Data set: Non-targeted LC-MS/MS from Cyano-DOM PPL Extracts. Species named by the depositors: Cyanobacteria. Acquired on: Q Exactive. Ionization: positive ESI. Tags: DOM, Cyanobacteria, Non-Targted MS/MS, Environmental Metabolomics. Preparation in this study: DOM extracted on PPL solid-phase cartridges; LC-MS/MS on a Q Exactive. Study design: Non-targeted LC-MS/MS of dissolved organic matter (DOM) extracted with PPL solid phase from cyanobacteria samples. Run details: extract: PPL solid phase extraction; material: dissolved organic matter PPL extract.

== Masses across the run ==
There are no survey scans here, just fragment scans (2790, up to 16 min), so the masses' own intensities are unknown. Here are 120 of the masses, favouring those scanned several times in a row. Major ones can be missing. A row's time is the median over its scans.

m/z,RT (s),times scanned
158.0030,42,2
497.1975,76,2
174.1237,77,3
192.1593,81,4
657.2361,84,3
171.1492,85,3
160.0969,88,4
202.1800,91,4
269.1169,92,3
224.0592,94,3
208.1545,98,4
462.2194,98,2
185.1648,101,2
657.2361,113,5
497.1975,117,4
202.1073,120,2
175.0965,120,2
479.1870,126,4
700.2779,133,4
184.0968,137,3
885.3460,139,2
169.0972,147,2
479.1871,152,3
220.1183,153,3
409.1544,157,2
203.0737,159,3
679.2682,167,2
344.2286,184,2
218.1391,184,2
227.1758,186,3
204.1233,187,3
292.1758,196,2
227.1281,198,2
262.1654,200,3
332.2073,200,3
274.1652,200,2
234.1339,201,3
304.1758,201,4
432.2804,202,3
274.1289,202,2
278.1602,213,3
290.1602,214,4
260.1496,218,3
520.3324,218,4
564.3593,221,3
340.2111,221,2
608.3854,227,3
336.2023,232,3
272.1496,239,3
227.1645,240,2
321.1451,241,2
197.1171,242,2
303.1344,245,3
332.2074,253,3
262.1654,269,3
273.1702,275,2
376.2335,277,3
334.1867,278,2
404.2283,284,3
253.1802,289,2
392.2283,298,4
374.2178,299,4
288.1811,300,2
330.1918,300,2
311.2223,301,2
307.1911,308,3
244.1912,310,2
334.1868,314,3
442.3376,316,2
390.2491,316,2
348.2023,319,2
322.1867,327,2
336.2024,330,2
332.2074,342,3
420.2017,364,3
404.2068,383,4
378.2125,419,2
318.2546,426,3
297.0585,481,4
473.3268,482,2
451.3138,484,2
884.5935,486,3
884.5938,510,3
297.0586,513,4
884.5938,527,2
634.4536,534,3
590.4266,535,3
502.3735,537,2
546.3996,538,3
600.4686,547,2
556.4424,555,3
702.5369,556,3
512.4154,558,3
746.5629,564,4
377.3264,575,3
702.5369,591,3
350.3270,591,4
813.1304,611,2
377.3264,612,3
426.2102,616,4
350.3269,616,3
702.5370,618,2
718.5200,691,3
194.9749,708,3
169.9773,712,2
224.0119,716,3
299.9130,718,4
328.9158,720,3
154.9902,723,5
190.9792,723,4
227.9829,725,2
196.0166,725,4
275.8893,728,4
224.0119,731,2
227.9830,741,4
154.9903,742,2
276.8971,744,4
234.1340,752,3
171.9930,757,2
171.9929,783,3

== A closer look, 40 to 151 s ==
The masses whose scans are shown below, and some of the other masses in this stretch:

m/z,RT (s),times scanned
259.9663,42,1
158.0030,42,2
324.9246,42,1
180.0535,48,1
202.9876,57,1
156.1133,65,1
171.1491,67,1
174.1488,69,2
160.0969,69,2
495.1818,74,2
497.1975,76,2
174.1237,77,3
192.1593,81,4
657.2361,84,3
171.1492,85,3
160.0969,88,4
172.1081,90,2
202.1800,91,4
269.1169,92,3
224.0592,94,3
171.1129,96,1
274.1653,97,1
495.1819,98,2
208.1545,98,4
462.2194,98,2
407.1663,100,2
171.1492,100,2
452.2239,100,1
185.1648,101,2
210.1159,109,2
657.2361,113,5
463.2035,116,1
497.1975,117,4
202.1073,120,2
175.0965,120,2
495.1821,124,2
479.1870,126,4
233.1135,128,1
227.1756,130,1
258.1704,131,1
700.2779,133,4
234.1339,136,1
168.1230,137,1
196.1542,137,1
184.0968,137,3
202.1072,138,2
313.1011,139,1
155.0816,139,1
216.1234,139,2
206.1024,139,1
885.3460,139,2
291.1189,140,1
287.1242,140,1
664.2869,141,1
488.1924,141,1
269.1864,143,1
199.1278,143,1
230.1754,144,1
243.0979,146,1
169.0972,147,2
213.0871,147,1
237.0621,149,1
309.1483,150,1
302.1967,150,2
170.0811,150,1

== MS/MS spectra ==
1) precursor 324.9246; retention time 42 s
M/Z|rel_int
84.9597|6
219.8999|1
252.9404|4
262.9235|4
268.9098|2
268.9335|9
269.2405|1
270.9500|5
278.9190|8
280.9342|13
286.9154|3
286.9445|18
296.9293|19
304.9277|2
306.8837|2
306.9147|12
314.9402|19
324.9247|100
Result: Reads as inorganic or metal-containing ion. (p = 0.80)

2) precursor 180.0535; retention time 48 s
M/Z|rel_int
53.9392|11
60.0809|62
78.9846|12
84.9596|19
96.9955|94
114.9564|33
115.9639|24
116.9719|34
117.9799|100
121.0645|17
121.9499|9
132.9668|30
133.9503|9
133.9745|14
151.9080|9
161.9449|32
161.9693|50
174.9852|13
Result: Low-mass fragments fit 60.0809 C3H10N+.

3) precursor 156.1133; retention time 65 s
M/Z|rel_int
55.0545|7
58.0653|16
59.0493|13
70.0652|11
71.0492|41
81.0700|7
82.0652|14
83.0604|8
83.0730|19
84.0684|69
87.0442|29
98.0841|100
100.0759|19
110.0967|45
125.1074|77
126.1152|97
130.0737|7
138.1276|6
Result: Likely formula C7H13N3O ([M+H]+, ion C7H14N3O+). (p = 0.88).
Annotated peaks: 55.0545 C4H7+ (loss of C3H7N3O); 58.0653 C3H8N+ (loss of C4H6N2O); 59.0493 C3H7O+ (loss of C4H7N3); 70.0652 C4H8N+ (loss of C3H6N2O); 71.0492 C4H7O+ (loss of C3H7N3); 81.0700 C6H9+ (loss of CH5N3O); 82.0652 C5H8N+ (loss of C2H6N2O); 83.0604 C4H7N2+ (loss of C3H7NO); 100.0759 C5H10NO+ (loss of C2H4N2)
Structure candidates for C7H13N3O [M+H]+, most likely first: 3-methyl-8-nitroso-3,8-diazabicyclo[3.2.1]octane, CN1CC2CCC(C1)N2N=O (0.18); 8-methyl-3-nitroso-3,8-diazabicyclo[3.2.1]octane, CN1C2CCC1CN(N=O)C2 (0.12); [3-methyl-2-(nitrosomethyl)pyrrolidin-1-yl]methanimine, CC1CCN(C=N)C1CN=O (0.08); 1-cyclopropyl-4-nitrosopiperazine, O=NN1CCN(C2CC2)CC1 (0.07); other (0.55)

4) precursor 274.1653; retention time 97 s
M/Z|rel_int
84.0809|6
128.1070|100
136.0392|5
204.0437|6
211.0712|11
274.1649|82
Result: Ion formula C13H24NO5+; adduct and structure open. (p = 0.96).
Annotated peaks: 84.0809 C5H10N+ (loss of C8H14O5); 128.1070 C7H14NO+ (loss of C6H10O4); 136.0392 C7H6NO2+; 274.1649 C13H24NO5+ (precursor)

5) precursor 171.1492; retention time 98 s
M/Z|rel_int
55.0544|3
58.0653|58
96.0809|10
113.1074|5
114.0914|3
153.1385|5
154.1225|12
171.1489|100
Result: Likely formula C9H18N2O ([M+H]+, ion C9H19N2O+). (p = 0.98).
Annotated peaks: 55.0544 C4H7+ (loss of C5H12N2O); 58.0653 C3H8N+ (loss of C6H11NO); 96.0809 C6H10N+ (loss of C3H9NO); 113.1074 C6H13N2+ (loss of C3H6O); 114.0914 C6H12NO+ (loss of C3H7N); 153.1385 C9H17N2+ (loss of H2O); 154.1225 C9H16NO+ (loss of NH3); 171.1489 C9H19N2O+ (precursor)
Structure candidates for C9H18N2O [M+H]+, most likely first: CC1(C)CC(=NO)CC(C)(C)N1 (0.38); other (0.62)

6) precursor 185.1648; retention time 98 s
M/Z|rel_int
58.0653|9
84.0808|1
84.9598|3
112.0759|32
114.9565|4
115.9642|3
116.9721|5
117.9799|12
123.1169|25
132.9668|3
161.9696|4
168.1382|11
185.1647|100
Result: Ion formula C10H21N2O+; adduct and structure open. (p = 0.96).
Annotated peaks: 58.0653 C3H8N+ (loss of C7H13NO); 84.0808 C5H10N+ (loss of C5H11NO); 112.0759 C6H10NO+ (loss of C4H11N); 123.1169 C9H15+ (loss of CH6N2O); 168.1382 C10H18NO+ (loss of NH3); 185.1647 C10H21N2O+ (precursor)

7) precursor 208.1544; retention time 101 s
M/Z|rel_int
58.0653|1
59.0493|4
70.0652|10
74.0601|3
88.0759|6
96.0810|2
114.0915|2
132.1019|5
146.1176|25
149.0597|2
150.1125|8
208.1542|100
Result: Ion formula C9H22NO4+; adduct and structure open. (p = 1.00).
Annotated peaks: 58.0653 C3H8N+ (loss of C6H14O4); 59.0493 C3H7O+ (loss of C6H15NO3); 70.0652 C4H8N+; 74.0601 C3H8NO+ (loss of C6H14O3); 88.0759 C4H10NO+ (loss of C5H12O3); 96.0810 C6H10N+; 114.0915 C6H12NO+; 132.1019 C6H14NO2+ (loss of C3H8O2); 146.1176 C7H16NO2+ (loss of C2H6O2); 150.1125 C6H16NO3+ (loss of C3H6O); 208.1542 C9H22NO4+ (precursor)
Structure candidates for C9H22NO4 [M]+, most likely first: tris(2-hydroxyethyl)-(2-hydroxypropyl)azanium, CC(O)C[N+](CCO)(CCO)CCO (0.19); other (0.81)

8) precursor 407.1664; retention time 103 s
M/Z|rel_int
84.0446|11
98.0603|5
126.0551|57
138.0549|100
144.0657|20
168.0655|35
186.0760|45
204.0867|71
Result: Ion formula C16H27N2O10+; adduct and structure open. (p = 1.00). Likely class: Organooxygen compounds.
Annotated peaks: 84.0446 C4H6NO+; 98.0603 C5H8NO+; 126.0551 C6H8NO2+; 138.0549 C7H8NO2+; 144.0657 C6H10NO3+; 168.0655 C8H10NO3+; 186.0760 C8H12NO4+; 204.0867 C8H14NO5+

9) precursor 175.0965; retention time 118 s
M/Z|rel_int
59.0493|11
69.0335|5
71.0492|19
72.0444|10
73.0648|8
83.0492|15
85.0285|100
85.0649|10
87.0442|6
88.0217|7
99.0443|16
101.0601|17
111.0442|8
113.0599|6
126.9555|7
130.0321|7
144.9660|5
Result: Ion formula C8H15O4+; adduct and structure open. (p = 1.00).
Annotated peaks: 59.0493 C3H7O+ (loss of C5H8O3); 69.0335 C4H5O+ (loss of C4H10O3); 71.0492 C4H7O+ (loss of C4H8O3); 73.0648 C4H9O+ (loss of C4H6O3); 83.0492 C5H7O+ (loss of C3H8O3); 85.0285 C4H5O2+ (loss of C4H10O2); 85.0649 C5H9O+ (loss of C3H6O3); 87.0442 C4H7O2+ (loss of C4H8O2); 99.0443 C5H7O2+ (loss of C3H8O2); 101.0601 C5H9O2+ (loss of C3H6O2); 111.0442 C6H7O2+; 113.0599 C6H9O2+ (loss of C2H6O2)

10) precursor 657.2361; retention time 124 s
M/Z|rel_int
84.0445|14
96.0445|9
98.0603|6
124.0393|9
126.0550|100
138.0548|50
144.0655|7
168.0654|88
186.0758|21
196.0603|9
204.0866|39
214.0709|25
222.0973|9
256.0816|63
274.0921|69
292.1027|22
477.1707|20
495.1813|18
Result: Ion formula C25H41N2O18+; adduct and structure open. (p = 1.00).
Annotated peaks: 84.0445 C4H6NO+; 96.0445 C5H6NO+; 98.0603 C5H8NO+; 124.0393 C6H6NO2+; 126.0550 C6H8NO2+; 138.0548 C7H8NO2+; 144.0655 C6H10NO3+; 168.0654 C8H10NO3+; 186.0758 C8H12NO4+; 196.0603 C9H10NO4+; 204.0866 C8H14NO5+; 214.0709 C9H12NO5+; 222.0973 C8H16NO6+; 256.0816 C11H14NO6+; 274.0921 C11H16NO7+; 292.1027 C11H18NO8+; 477.1707 C19H29N2O12+ (loss of C6H12O6); 495.1813 C19H31N2O13+ (loss of C6H10O5)

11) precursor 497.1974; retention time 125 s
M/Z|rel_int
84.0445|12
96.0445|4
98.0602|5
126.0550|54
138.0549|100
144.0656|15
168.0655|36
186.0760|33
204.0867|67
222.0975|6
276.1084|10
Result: C19H32N2O13, seen as [M+H]+. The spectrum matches (NAG)(NAM)-None, CC(=O)NC1C(OC2C(CO)OC(O)C(NC(C)=O)C2OC(C)C(=O)O)OC(CO)C(O)C1O (MSI level 2).
Annotated peaks: 84.0445 C4H6NO+; 98.0602 C5H8NO+; 126.0550 C6H8NO2+; 138.0549 C7H8NO2+; 144.0656 C6H10NO3+; 168.0655 C8H10NO3+; 186.0760 C8H12NO4+; 204.0867 C8H14NO5+ HexNAc oxonium; 276.1084 C11H18NO7+ (*C1C(CO)OC(O)C(NC(C)=O)C1OC(C)C(=O)O)

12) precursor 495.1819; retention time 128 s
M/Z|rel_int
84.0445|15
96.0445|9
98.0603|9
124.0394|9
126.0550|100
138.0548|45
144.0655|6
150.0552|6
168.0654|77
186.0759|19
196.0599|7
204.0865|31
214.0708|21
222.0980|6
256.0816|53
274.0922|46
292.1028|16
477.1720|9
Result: Ion formula C19H31N2O13+; adduct and structure open. (p = 0.99). Likely class: Organooxygen compounds.
Annotated peaks: 84.0445 C4H6NO+; 96.0445 C5H6NO+; 98.0603 C5H8NO+; 124.0394 C6H6NO2+; 126.0550 C6H8NO2+; 138.0548 C7H8NO2+; 144.0655 C6H10NO3+; 150.0552 C8H8NO2+; 168.0654 C8H10NO3+; 186.0759 C8H12NO4+; 196.0599 C9H10NO4+; 204.0865 C8H14NO5+; 214.0708 C9H12NO5+; 222.0980 C8H16NO6+; 256.0816 C11H14NO6+; 274.0922 C11H16NO7+; 292.1028 C11H18NO8+; 477.1720 C19H29N2O12+ (loss of H2O)

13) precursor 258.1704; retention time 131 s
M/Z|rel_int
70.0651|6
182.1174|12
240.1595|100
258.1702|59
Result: Likely formula C13H23NO4 ([M+H]+, ion C13H24NO4+). (p = 0.87).
Annotated peaks: 70.0651 C4H8N+ (loss of C9H16O4); 182.1174 C10H16NO2+ (loss of C3H8O2); 240.1595 C13H22NO3+ (loss of H2O); 258.1702 C13H24NO4+ (precursor)

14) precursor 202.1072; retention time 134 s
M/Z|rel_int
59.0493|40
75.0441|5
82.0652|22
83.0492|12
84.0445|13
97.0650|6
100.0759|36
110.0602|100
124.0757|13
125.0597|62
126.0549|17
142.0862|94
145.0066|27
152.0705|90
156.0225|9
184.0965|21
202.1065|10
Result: Ion formula C9H16NO4+; adduct and structure open. (p = 0.93).
Annotated peaks: 59.0493 C3H7O+ (loss of C6H9NO3); 75.0441 C3H7O2+ (loss of C6H9NO2); 82.0652 C5H8N+ (loss of C4H8O4); 83.0492 C5H7O+ (loss of C4H9NO3); 84.0445 C4H6NO+ (loss of C5H10O3); 97.0650 C6H9O+ (loss of C3H7NO3); 100.0759 C5H10NO+ (loss of C4H6O3); 110.0602 C6H8NO+ (loss of C3H8O3); 124.0757 C7H10NO+ (loss of C2H6O3); 125.0597 C7H9O2+ (loss of C2H7NO2); 126.0549 C6H8NO2+ (loss of C3H8O2); 142.0862 C7H12NO2+ (loss of C2H4O2); 152.0705 C8H10NO2+; 184.0965 C9H14NO3+ (loss of H2O); 202.1065 C9H16NO4+ (precursor)

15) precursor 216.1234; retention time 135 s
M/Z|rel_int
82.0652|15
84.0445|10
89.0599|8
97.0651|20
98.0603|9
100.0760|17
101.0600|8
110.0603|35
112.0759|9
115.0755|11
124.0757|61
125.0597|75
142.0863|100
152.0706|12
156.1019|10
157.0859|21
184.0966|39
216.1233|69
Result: Ion formula C10H18NO4+; adduct and structure open. (p = 1.00).
Annotated peaks: 82.0652 C5H8N+ (loss of C5H10O4); 84.0445 C4H6NO+ (loss of C6H12O3); 89.0599 C4H9O2+ (loss of C6H9NO2); 97.0651 C6H9O+ (loss of C4H9NO3); 98.0603 C5H8NO+ (loss of C5H10O3); 100.0760 C5H10NO+ (loss of C5H8O3); 101.0600 C5H9O2+ (loss of C5H9NO2); 110.0603 C6H8NO+ (loss of C4H10O3); 112.0759 C6H10NO+ (loss of C4H8O3); 115.0755 C6H11O2+ (loss of C4H7NO2); 124.0757 C7H10NO+ (loss of C3H8O3); 125.0597 C7H9O2+ (loss of C3H9NO2); 142.0863 C7H12NO2+ (loss of C3H6O2); 152.0706 C8H10NO2+; 156.1019 C8H14NO2+ (loss of C2H4O2); 157.0859 C8H13O3+ (loss of C2H5NO); 184.0966 C9H14NO3+ (loss of CH4O); 216.1233 C10H18NO4+ (precursor)
Structure candidates for C10H19NO5 [M+H-H2O]+, most likely first: N-(4-hydroxy-5,6-dimethoxy-2-methyloxan-3-yl)acetamide, COC1OC(C)C(NC(C)=O)C(O)C1OC (0.15); COC1C(O)OC(C)C(NC(C)=O)C1OC (in silico) (0.05); other (0.80)

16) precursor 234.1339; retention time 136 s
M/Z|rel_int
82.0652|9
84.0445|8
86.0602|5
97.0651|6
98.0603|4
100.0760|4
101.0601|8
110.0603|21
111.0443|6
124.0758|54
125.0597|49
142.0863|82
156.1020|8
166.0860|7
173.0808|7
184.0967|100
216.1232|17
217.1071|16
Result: Ion formula C10H20NO5+; adduct and structure open. (p = 1.00).
Annotated peaks: 82.0652 C5H8N+ (loss of C5H12O5); 84.0445 C4H6NO+ (loss of C6H14O4); 86.0602 C4H8NO+ (loss of C6H12O4); 97.0651 C6H9O+ (loss of C4H11NO4); 98.0603 C5H8NO+ (loss of C5H12O4); 100.0760 C5H10NO+ (loss of C5H10O4); 101.0601 C5H9O2+ (loss of C5H11NO3); 110.0603 C6H8NO+; 111.0443 C6H7O2+; 124.0758 C7H10NO+; 125.0597 C7H9O2+; 142.0863 C7H12NO2+ (loss of C3H8O3); 156.1020 C8H14NO2+ (loss of C2H6O3); 166.0860 C9H12NO2+; 173.0808 C8H13O4+ (loss of C2H7NO); 184.0967 C9H14NO3+; 216.1232 C10H18NO4+ (loss of H2O); 217.1071 C10H17O5+ (loss of NH3)

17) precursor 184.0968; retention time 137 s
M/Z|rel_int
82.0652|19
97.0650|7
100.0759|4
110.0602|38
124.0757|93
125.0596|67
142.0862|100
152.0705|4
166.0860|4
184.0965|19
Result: Ion formula C9H14NO3+; adduct and structure open. Possibly formed in the source. (p = 0.99).
Annotated peaks: 82.0652 C5H8N+ (loss of C4H6O3); 97.0650 C6H9O+ (loss of C3H5NO2); 100.0759 C5H10NO+ (loss of C4H4O2); 110.0602 C6H8NO+ (loss of C3H6O2); 124.0757 C7H10NO+ (loss of C2H4O2); 125.0596 C7H9O2+ (loss of C2H5NO); 142.0862 C7H12NO2+ (loss of C2H2O); 152.0705 C8H10NO2+ (loss of CH4O); 166.0860 C9H12NO2+ (loss of H2O); 184.0965 C9H14NO3+ (precursor)

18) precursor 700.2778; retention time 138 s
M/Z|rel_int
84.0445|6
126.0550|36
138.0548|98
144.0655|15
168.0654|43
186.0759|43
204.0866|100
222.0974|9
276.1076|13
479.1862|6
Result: Likely formula C27H45N3O18 ([M+H]+, ion C27H46N3O18+). (p = 0.99).
Annotated peaks: 84.0445 C4H6NO+; 126.0550 C6H8NO2+; 138.0548 C7H8NO2+; 144.0655 C6H10NO3+; 168.0654 C8H10NO3+; 186.0759 C8H12NO4+; 204.0866 C8H14NO5+; 222.0974 C8H16NO6+; 276.1076 C11H18NO7+; 479.1862 C19H31N2O12+
Structure candidates for C27H45N3O18 [M+H]+, most likely first: CC(=O)NC1C(O)OC(CO)C(OC2OC(CO)C(OC3OC(CO)C(O)C(O)C3NC(C)=O)C(OC(C)C(=O)O)C2NC(C)=O)C1O (0.47); other (0.53)

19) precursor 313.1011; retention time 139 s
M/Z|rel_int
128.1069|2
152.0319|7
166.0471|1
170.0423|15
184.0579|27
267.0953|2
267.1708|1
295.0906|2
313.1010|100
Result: Likely formula C11H18N2O7 ([M+Na]+, ion C11H18N2NaO7+). (p = 0.99).
Annotated peaks: 128.1069 C7H14NO+ (loss of C4H4NNaO6); 152.0319 C5H7NNaO3+ (loss of C6H11NO4); 166.0471 C6H9NNaO3+ (loss of C5H9NO4); 170.0423 C5H9NNaO4+ (loss of C6H9NO3); 184.0579 C6H11NNaO4+ (loss of C5H7NO3); 267.0953 C10H16N2NaO5+ (loss of CH2O2); 295.0906 C11H16N2NaO6+ (loss of H2O); 313.1010 C11H18N2NaO7+ (precursor)

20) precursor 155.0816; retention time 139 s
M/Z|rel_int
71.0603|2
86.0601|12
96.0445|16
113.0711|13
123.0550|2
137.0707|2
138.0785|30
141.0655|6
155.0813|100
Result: Likely formula C7H10N2O2 ([M+H]+, ion C7H11N2O2+). (p = 0.91).
Annotated peaks: 71.0603 C3H7N2+ (loss of C4H4O2); 86.0601 C4H8NO+ (loss of C3H3NO); 96.0445 C5H6NO+ (loss of C2H5NO); 113.0711 C5H9N2O+ (loss of C2H2O); 123.0550 C6H7N2O+ (loss of CH4O); 137.0707 C7H9N2O+ (loss of H2O); 138.0785 C7H10N2O+•; 141.0655 C6H9N2O2+ (loss of CH2); 155.0813 C7H11N2O2+ (precursor)

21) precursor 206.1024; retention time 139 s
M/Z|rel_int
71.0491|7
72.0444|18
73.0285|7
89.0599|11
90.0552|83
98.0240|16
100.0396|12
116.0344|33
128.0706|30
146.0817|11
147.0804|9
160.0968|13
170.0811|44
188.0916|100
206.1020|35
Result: Likely formula C8H15NO5 ([M+H]+, ion C8H16NO5+). (p = 1.00). Likely class: Carboxylic acids and derivatives.
Annotated peaks: 71.0491 C4H7O+ (loss of C4H9NO4); 72.0444 C3H6NO+ (loss of C5H10O4); 73.0285 C3H5O2+ (loss of C5H11NO3); 89.0599 C4H9O2+ (loss of C4H7NO3); 90.0552 C3H8NO2+ (loss of C5H8O3); 98.0240 C4H4NO2+; 100.0396 C4H6NO2+ (loss of C4H10O3); 116.0344 C4H6NO3+ (loss of C4H10O2); 128.0706 C6H10NO2+ (loss of C2H6O3); 146.0817 C6H12NO3+ (loss of C2H4O2); 160.0968 C7H14NO3+ (loss of CH2O2); 170.0811 C8H12NO3+ (loss of 2 H2O); 188.0916 C8H14NO4+ (loss of H2O); 206.1020 C8H16NO5+ (precursor)
Structure candidates for C8H15NO5 [M+H]+, most likely first: 3-[(2,3-dihydroxy-3-methylbutanoyl)amino]propanoic acid, CC(C)(O)C(O)C(=O)NCCC(=O)O (0.10); 3-[(2,4-dihydroxy-3-methylbutanoyl)amino]propanoic acid, CC(CO)C(O)C(=O)NCCC(=O)O (0.05); other (0.85)

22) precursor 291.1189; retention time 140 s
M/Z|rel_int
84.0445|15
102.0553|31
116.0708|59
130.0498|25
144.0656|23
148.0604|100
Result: Comes out with scan 19, and together they fit one molecule, C11H18N2O7, as [M+Na]+ there and [M+H]+ here. Tentatively CC(O)C(=O)NC(C)C(=O)NC(CCC(=O)O)C(=O)O or a related isomer (C11H18N2O7, [M+H]+). (p = 0.69).
Annotated peaks: 84.0445 C4H6NO+; 102.0553 C4H8NO2+ (loss of C7H11NO5); 116.0708 C5H10NO2+ (loss of C6H9NO5); 130.0498 C5H8NO3+ (loss of C6H11NO4); 144.0656 C6H10NO3+ (loss of C5H9NO4); 148.0604 C5H10NO4+ (loss of C6H9NO3)

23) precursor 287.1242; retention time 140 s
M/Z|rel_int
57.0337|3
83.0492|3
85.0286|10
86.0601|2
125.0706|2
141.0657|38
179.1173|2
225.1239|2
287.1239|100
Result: Likely formula C12H18N2O6 ([M+H]+, ion C12H19N2O6+). (p = 0.74).
Annotated peaks: 57.0337 C3H5O+; 83.0492 C5H7O+; 85.0286 C4H5O2+; 86.0601 C4H8NO+; 125.0706 C6H9N2O+ (loss of C6H10O5); 141.0657 C6H9N2O2+ (loss of C6H10O4); 179.1173 C10H15N2O+ (loss of C2H4O5); 225.1239 C11H17N2O3+ (loss of CH2O3); 287.1239 C12H19N2O6+ (precursor)

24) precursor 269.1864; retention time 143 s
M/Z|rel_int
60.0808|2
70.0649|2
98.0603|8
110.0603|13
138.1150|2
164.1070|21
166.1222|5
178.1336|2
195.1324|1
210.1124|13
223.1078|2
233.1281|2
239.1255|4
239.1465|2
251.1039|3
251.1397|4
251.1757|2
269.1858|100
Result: Ion formula C14H25N2O3+; adduct and structure open. (p = 0.94).
Annotated peaks: 60.0808 C3H10N+; 70.0649 C4H8N+ (loss of C10H17NO3); 98.0603 C5H8NO+ (loss of C9H17NO2); 110.0603 C6H8NO+ (loss of C8H17NO2); 164.1070 C10H14NO+ (loss of C4H11NO2); 166.1222 C10H16NO+ (loss of C4H9NO2); 210.1124 C11H16NO3+ (loss of C3H9N); 251.1757 C14H23N2O2+ (loss of H2O); 269.1858 C14H25N2O3+ (precursor)

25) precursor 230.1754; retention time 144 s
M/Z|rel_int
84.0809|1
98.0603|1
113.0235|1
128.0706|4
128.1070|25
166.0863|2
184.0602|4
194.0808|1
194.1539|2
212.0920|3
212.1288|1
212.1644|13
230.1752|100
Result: Likely formula C12H23NO3 ([M+H]+, ion C12H24NO3+). (p = 0.84).
Annotated peaks: 84.0809 C5H10N+ (loss of C7H14O3); 98.0603 C5H8NO+ (loss of C7H16O2); 113.0235 C5H5O3+; 128.0706 C6H10NO2+ (loss of C6H14O); 128.1070 C7H14NO+ (loss of C5H10O2); 194.1539 C12H20NO+ (loss of 2 H2O); 212.1644 C12H22NO2+ (loss of H2O); 230.1752 C12H24NO3+ (precursor)

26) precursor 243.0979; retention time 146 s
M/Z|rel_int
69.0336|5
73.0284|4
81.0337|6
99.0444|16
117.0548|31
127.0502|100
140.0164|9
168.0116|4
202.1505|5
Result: Likely formula C10H14N2O5 ([M+H]+, ion C10H15N2O5+). (p = 0.99).
Annotated peaks: 69.0336 C4H5O+ (loss of C6H10N2O4); 73.0284 C3H5O2+ (loss of C7H10N2O3); 81.0337 C5H5O+ (loss of C5H10N2O4); 99.0444 C5H7O2+ (loss of C5H8N2O3); 117.0548 C5H9O3+ (loss of C5H6N2O2); 127.0502 C5H7N2O2+ (loss of C5H8O3)
Structure candidates for C10H14N2O5 [M+H]+, most likely first: Thymidine, Cc1cn(C2CC(O)C(CO)O2)c(=O)[nH]c1=O (0.15); CC=C1C(=O)NC(=O)N1C1CC(O)C(CO)O1 (0.03); other (0.82)

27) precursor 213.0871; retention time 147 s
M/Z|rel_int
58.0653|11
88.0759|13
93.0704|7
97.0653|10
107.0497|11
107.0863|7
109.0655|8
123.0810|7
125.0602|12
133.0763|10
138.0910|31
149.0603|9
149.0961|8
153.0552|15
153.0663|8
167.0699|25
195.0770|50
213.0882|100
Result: Ion formula C9H13N2O4+; adduct and structure open. (p = 0.98).
Annotated peaks: 58.0653 C3H8N+ (loss of C6H5NO4); 88.0759 C4H10NO+ (loss of C5H3NO3); 93.0704 C7H9+ (loss of C2H4N2O4); 97.0653 C6H9O+ (loss of C3H4N2O3); 107.0497 C7H7O+ (loss of C2H6N2O3); 107.0863 C8H11+ (loss of CH2N2O4); 109.0655 C7H9O+ (loss of C2H4N2O3); 123.0810 C8H11O+ (loss of CH2N2O3); 125.0602 C7H9O2+ (loss of C2H4N2O2); 133.0763 C8H9N2+ (loss of CH4O4); 138.0910 C8H12NO+ (loss of CHNO3); 153.0552 C8H9O3+ (loss of CH4N2O); 153.0663 C7H9N2O2+ (loss of C2H4O2); 195.0770 C9H11N2O3+ (loss of H2O); 213.0882 C9H13N2O4+ (precursor)

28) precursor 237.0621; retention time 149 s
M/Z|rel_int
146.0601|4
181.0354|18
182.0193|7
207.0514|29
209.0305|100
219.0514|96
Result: Likely formula C9H8N4O4 ([M+H]+, ion C9H9N4O4+). (p = 0.97).
Annotated peaks: 181.0354 C6H5N4O3+ (loss of C3H4O); 182.0193 C6H4N3O4+ (loss of C3H5N); 207.0514 C8H7N4O3+ (loss of CH2O); 209.0305 C7H5N4O4+ (loss of C2H4); 219.0514 C9H7N4O3+ (loss of H2O)

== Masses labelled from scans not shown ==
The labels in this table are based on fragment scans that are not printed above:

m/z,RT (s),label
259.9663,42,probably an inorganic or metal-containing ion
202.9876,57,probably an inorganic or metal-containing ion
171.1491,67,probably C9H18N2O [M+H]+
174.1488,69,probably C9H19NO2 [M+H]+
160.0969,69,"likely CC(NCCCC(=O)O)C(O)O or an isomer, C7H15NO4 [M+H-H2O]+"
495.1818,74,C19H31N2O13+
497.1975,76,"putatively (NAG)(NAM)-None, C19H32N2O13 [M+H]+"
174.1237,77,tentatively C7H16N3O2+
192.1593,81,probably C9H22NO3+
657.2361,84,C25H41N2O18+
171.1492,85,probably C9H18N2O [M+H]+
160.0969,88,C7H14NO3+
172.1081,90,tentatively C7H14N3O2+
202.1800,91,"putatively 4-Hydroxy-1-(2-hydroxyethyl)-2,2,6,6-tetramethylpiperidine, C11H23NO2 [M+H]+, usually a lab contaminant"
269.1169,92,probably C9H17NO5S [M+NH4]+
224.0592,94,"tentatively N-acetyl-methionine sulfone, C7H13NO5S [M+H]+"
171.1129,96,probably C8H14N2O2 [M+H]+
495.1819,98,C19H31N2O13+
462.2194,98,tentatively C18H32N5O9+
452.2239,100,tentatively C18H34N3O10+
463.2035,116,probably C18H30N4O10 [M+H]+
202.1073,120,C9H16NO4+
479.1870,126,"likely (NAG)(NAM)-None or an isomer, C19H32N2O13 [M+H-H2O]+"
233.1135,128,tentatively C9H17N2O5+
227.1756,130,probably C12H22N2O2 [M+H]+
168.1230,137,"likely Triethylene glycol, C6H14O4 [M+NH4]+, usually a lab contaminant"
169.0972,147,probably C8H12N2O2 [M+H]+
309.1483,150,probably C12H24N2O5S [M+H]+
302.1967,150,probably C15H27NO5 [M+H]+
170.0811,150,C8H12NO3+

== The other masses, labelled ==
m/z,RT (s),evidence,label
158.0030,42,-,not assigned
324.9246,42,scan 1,probably an inorganic or metal-containing ion
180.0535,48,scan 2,not assigned
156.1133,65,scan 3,probably C7H13N3O [M+H]+
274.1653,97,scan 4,C13H24NO5+
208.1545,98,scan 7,C9H22NO4+
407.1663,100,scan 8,C16H27N2O10+
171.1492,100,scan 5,probably C9H18N2O [M+H]+
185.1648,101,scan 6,C10H21N2O+
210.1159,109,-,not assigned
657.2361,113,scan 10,C25H41N2O18+
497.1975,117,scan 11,"putatively (NAG)(NAM)-None, C19H32N2O13 [M+H]+"
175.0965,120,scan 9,C8H15O4+
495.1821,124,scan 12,C19H31N2O13+
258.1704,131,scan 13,probably C13H23NO4 [M+H]+
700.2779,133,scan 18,probably C27H45N3O18 [M+H]+
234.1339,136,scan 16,C10H20NO5+
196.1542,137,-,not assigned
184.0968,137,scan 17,C9H14NO3+
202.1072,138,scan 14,C9H16NO4+
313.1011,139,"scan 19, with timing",probably [M+Na]+ of the molecule that gives 291.1189 (tentatively CC(O)C(=O)NC(C)C(=O)NC(CCC(=O)O)C(=O)O or an isomer)
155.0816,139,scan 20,probably C7H10N2O2 [M+H]+
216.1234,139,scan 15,C10H18NO4+
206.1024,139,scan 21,probably C8H15NO5 [M+H]+
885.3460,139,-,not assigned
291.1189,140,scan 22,"tentatively CC(O)C(=O)NC(C)C(=O)NC(CCC(=O)O)C(=O)O or an isomer, C11H18N2O7 [M+H]+"
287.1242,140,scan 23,probably C12H18N2O6 [M+H]+
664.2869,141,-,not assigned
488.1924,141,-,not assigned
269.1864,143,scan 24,C14H25N2O3+
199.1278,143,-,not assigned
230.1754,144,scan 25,probably C12H23NO3 [M+H]+
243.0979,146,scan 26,probably C10H14N2O5 [M+H]+
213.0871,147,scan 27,C9H13N2O4+
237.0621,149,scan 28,probably C9H8N4O4 [M+H]+

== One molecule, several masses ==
- At 140 s, 2 masses probably come from one molecule, tentatively CC(O)C(=O)NC(C)C(=O)NC(CCC(=O)O)C(=O)O or an isomer (C11H18N2O7): 291.1189 [M+H]+ and 313.1011 [M+Na]+.